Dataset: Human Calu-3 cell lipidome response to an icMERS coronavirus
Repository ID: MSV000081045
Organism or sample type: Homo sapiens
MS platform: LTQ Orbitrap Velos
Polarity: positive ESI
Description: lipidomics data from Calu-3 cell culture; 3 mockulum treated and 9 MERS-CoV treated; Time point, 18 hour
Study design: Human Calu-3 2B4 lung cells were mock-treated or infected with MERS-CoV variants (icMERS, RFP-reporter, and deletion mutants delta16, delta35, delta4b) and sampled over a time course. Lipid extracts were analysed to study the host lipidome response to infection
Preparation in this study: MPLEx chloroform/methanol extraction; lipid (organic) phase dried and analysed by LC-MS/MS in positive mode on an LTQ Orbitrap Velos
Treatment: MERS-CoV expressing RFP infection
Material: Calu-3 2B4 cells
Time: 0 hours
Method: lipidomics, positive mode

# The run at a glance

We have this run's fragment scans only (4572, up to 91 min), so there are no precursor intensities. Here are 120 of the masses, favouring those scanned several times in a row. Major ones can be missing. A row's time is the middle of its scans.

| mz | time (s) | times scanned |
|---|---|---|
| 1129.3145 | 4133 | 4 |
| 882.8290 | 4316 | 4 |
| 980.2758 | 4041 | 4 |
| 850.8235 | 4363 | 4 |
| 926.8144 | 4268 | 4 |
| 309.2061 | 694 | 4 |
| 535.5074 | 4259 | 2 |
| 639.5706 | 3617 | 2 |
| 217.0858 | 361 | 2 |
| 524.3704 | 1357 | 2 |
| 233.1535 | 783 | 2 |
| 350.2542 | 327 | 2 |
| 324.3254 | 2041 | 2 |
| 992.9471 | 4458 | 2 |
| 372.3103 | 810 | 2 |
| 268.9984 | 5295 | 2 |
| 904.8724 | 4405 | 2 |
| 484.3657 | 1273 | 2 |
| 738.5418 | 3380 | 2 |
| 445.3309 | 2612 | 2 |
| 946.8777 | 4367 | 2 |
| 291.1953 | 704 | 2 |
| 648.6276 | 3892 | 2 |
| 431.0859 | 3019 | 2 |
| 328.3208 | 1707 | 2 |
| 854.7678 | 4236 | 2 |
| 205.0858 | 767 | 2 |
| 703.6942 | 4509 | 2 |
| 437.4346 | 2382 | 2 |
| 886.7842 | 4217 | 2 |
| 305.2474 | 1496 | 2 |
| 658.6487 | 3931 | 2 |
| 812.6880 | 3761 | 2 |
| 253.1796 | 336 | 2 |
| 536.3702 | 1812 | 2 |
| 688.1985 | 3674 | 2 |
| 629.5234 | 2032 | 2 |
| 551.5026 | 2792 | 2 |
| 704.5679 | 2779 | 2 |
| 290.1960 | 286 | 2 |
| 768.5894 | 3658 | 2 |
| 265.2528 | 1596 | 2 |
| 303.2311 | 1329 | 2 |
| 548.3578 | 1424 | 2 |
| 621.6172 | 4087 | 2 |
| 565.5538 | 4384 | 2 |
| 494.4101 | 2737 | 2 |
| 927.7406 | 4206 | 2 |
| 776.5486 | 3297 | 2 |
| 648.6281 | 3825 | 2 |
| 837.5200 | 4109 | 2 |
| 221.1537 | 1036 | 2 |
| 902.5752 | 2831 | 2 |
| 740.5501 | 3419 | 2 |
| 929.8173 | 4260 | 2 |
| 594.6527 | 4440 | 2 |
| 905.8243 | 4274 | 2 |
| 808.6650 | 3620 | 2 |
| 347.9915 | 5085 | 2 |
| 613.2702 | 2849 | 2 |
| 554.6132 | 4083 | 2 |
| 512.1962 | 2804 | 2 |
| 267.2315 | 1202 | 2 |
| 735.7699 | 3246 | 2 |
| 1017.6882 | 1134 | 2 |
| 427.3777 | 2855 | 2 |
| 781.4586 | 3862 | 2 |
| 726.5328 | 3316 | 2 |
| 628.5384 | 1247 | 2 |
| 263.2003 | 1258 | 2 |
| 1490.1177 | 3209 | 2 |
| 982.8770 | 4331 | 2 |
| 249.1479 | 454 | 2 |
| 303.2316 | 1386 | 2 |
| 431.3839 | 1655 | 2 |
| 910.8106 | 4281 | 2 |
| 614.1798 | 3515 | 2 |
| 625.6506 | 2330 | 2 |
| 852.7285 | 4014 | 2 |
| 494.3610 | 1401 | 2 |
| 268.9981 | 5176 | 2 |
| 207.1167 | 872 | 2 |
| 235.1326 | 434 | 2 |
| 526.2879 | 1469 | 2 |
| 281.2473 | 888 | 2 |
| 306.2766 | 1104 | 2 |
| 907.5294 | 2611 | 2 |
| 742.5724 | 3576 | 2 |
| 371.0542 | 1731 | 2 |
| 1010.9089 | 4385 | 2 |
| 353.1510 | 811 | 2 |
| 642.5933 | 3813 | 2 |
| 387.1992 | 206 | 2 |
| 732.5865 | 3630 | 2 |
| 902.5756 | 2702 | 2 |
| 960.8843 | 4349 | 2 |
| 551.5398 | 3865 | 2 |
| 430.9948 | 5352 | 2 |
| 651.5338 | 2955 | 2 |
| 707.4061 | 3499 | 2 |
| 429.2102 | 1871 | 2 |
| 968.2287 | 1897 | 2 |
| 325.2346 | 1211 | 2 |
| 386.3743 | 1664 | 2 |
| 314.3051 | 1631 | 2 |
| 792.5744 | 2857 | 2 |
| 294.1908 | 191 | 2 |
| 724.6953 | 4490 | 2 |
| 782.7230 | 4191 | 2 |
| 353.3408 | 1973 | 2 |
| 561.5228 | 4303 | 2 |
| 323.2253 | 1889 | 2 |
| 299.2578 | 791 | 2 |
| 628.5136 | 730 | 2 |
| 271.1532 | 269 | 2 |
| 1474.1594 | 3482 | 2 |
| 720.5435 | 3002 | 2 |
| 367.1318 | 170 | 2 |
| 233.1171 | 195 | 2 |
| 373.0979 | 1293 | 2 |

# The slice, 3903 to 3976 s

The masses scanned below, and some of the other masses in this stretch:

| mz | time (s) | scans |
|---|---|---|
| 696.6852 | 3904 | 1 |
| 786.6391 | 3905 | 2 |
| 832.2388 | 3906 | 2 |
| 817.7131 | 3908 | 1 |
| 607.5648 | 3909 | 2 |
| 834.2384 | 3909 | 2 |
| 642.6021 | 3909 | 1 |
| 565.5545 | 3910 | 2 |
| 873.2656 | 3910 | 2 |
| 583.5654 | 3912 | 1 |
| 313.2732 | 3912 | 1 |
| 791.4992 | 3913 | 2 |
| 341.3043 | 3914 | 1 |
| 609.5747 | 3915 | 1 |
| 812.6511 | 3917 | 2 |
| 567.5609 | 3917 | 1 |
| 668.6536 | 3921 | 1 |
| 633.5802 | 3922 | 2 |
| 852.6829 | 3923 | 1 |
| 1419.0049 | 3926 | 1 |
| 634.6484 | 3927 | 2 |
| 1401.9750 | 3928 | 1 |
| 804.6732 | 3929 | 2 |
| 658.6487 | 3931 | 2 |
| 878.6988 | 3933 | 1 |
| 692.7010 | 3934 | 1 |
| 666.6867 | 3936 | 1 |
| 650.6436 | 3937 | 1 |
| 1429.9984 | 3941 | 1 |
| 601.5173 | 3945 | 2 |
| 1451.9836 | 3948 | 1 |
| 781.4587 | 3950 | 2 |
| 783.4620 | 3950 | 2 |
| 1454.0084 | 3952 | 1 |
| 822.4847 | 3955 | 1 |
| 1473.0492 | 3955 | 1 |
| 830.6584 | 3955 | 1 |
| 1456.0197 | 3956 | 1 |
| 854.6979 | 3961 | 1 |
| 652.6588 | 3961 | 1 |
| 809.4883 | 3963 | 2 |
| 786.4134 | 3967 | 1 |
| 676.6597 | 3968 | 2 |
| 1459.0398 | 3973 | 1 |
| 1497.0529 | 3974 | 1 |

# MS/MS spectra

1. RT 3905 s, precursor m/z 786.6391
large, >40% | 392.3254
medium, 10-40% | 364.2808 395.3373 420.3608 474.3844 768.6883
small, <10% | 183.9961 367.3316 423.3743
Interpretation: The ion is C45H89NO7P+. This scan alone may not settle the call.

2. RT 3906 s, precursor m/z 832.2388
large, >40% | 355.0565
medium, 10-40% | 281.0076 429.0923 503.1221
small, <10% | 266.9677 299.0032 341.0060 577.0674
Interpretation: Reads as siloxane background ion. This scan alone may not settle the call.

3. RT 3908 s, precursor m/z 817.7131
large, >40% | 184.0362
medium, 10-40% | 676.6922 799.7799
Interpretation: Probably PE-Cer 45:0;O2, C47H97N2O6P, as [M+H]+. This scan alone may not settle the call.
Annotated peaks: 184.0362 C4H11NO5P+

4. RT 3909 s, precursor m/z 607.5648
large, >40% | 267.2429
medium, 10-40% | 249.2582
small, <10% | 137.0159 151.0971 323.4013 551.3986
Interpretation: The ion is C39H75O4+. This scan alone may not settle the call.

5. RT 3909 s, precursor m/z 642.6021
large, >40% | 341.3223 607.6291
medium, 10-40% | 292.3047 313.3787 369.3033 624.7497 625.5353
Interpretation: Best ion formula, uncertain: C39H80NO5+. This scan alone may not settle the call.

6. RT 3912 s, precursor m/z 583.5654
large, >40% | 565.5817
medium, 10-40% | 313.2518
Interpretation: Reads as inorganic or metal-containing ion.

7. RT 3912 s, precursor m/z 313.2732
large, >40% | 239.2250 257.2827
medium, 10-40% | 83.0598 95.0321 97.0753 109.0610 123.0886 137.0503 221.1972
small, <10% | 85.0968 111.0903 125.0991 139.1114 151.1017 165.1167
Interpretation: Best ion formula, uncertain: C19H37O3+. This scan alone may not settle the call.

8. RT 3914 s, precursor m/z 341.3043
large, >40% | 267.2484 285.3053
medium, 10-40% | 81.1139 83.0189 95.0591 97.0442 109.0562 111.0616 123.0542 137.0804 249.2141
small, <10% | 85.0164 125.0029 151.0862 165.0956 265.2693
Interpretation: Best ion formula, uncertain: C21H41O3+. This scan alone may not settle the call.

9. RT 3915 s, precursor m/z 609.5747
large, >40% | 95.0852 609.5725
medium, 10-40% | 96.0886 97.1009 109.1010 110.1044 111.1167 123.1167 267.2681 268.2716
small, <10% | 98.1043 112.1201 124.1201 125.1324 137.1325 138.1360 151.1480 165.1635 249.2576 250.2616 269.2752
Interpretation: By mass alone: 151.1480 C11H19+, 137.1325 C10H17+, 123.1167 C9H15+, 111.1167 C8H15+, 109.1010 C8H13+, 97.1009 C7H13+, 95.0852 C7H11+.

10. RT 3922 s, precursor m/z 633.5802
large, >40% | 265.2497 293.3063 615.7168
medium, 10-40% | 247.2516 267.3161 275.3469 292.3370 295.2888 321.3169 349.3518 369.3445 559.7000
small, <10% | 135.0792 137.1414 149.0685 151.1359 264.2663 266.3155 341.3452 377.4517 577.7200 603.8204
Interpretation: Best ion formula, uncertain: C41H77O4+. This scan alone may not settle the call.

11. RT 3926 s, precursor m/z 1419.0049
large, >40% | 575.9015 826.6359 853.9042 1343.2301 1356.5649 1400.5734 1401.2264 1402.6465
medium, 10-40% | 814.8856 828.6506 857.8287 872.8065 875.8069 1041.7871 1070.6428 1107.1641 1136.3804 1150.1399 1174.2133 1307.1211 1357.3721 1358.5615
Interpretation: Best ion formula, uncertain: C77H146NO17P2+. Some main peaks are unassigned, so the spectrum may be mixed.

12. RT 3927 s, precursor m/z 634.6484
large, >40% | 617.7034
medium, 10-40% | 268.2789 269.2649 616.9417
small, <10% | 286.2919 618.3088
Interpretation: The ion is C42H84NO2+. This scan alone may not settle the call. Some main peaks are unassigned, so the spectrum may be mixed.

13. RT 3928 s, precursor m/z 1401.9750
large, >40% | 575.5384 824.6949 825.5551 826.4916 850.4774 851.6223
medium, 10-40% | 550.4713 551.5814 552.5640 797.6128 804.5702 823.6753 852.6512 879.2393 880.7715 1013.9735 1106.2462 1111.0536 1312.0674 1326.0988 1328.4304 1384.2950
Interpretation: Best ion formula, uncertain: C77H143O17P2+. This ion alone may not settle the call. Some main peaks are unassigned, so the spectrum may be mixed.

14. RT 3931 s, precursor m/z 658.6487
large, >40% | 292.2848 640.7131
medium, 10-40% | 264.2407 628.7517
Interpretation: The ion is C44H84NO2+. This scan alone may not settle the call. Some main peaks are unassigned, so the spectrum may be mixed.

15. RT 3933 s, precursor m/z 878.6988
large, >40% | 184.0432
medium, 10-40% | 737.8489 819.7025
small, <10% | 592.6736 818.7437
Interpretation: Best ion formula, uncertain: C52H97NO7P+.
Annotated peaks: 592.6736 C41H86N+

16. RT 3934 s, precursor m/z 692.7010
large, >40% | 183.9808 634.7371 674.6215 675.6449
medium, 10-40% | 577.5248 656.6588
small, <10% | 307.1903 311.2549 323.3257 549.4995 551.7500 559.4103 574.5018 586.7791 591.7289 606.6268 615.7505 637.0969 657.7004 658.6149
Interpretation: Reads as inorganic or metal-containing ion.

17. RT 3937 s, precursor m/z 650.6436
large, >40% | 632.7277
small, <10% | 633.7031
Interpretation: The ion is C42H84NO3+. This scan alone may not settle the call.

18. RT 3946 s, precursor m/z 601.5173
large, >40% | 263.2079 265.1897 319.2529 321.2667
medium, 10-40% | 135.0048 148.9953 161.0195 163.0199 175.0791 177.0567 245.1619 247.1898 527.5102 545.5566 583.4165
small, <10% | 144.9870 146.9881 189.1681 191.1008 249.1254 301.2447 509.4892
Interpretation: Best ion formula, uncertain: C39H69O4+. This scan alone may not settle the call.

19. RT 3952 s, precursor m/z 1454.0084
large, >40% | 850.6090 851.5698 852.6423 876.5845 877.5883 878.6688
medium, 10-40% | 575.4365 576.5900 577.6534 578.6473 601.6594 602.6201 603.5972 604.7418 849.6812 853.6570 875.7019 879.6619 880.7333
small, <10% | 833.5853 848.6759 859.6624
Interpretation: Best ion formula, uncertain: C81H147O17P2+. This ion alone may not settle the call. Some main peaks are unassigned, so the spectrum may be mixed.

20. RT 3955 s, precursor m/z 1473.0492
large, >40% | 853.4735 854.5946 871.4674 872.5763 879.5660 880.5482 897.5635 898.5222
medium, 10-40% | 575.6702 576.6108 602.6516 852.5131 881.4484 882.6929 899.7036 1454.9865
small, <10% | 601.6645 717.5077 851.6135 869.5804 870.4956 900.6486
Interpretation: Best ion formula, uncertain: C81H152NO17P2+. This scan alone may not settle the call. Some main peaks are unassigned, so the spectrum may be mixed.

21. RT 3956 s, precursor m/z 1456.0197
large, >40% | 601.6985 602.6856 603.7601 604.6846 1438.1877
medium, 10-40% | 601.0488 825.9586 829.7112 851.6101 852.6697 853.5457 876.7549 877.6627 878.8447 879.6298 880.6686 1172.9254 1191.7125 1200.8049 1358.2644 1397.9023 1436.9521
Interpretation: Best ion formula, uncertain: C81H149O17P2+. This ion alone may not settle the call. Some main peaks are unassigned, so the spectrum may be mixed.

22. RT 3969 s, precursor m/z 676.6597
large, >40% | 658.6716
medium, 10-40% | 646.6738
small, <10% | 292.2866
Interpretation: Best ion formula, uncertain: C44H86NO3+. Some main peaks are unassigned, so the spectrum may be mixed.

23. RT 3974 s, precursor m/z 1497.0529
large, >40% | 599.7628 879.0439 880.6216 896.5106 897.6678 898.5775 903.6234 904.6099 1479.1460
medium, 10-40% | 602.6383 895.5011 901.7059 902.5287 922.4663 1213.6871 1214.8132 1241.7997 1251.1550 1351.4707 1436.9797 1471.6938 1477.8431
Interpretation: Best ion formula, uncertain: C83H152NO17P2+. Some main peaks are unassigned, so the spectrum may be mixed.

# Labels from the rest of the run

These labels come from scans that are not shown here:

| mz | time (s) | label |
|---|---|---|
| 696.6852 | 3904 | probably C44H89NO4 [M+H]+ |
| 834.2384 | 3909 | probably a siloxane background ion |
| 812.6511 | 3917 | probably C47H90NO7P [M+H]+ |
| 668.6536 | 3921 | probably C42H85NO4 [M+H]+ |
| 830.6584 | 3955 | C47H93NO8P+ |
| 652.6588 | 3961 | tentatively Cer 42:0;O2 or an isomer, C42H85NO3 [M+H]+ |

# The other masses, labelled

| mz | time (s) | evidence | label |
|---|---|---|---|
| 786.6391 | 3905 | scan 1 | probably C45H89NO7P+ |
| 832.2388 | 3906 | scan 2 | probably a siloxane background ion |
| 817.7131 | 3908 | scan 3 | likely PE-Cer 45:0;O2, C47H97N2O6P [M+H]+ |
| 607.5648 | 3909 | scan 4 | probably C39H75O4+ |
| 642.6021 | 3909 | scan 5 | tentatively C39H80NO5+ |
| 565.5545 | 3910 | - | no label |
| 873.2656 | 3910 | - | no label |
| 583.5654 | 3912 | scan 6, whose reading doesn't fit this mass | no label |
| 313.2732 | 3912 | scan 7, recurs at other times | tentatively C19H37O3+ (perhaps background, or a peak's tail) |
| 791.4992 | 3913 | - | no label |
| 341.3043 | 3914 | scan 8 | tentatively C21H41O3+ |
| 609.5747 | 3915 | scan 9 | no label |
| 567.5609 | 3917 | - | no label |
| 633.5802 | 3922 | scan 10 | tentatively C41H77O4+ |
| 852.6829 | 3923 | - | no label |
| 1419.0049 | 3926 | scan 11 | tentatively C77H146NO17P2+ (the spectrum may be mixed) |
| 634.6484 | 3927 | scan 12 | probably C42H84NO2+ (the spectrum may be mixed) |
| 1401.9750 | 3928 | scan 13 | tentatively C77H143O17P2+ (the spectrum may be mixed) |
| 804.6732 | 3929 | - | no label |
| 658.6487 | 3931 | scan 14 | probably C44H84NO2+ (the spectrum may be mixed) |
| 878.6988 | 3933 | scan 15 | tentatively C52H97NO7P+ |
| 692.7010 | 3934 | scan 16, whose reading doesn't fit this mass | no label |
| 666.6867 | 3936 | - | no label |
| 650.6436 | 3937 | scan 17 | probably C42H84NO3+ |
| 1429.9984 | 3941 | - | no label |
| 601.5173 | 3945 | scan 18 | tentatively C39H69O4+ |
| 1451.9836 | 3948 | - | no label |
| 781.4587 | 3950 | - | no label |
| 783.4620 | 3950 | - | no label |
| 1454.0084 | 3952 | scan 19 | tentatively C81H147O17P2+ (the spectrum may be mixed) |
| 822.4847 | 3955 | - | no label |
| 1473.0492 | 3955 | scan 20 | tentatively C81H152NO17P2+ (the spectrum may be mixed) |
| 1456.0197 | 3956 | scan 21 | tentatively C81H149O17P2+ (the spectrum may be mixed) |
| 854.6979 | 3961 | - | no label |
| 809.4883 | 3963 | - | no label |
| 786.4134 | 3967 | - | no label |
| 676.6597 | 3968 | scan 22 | tentatively C44H86NO3+ (the spectrum may be mixed) |
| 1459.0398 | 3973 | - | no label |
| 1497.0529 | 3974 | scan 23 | tentatively C83H152NO17P2+ (the spectrum may be mixed) |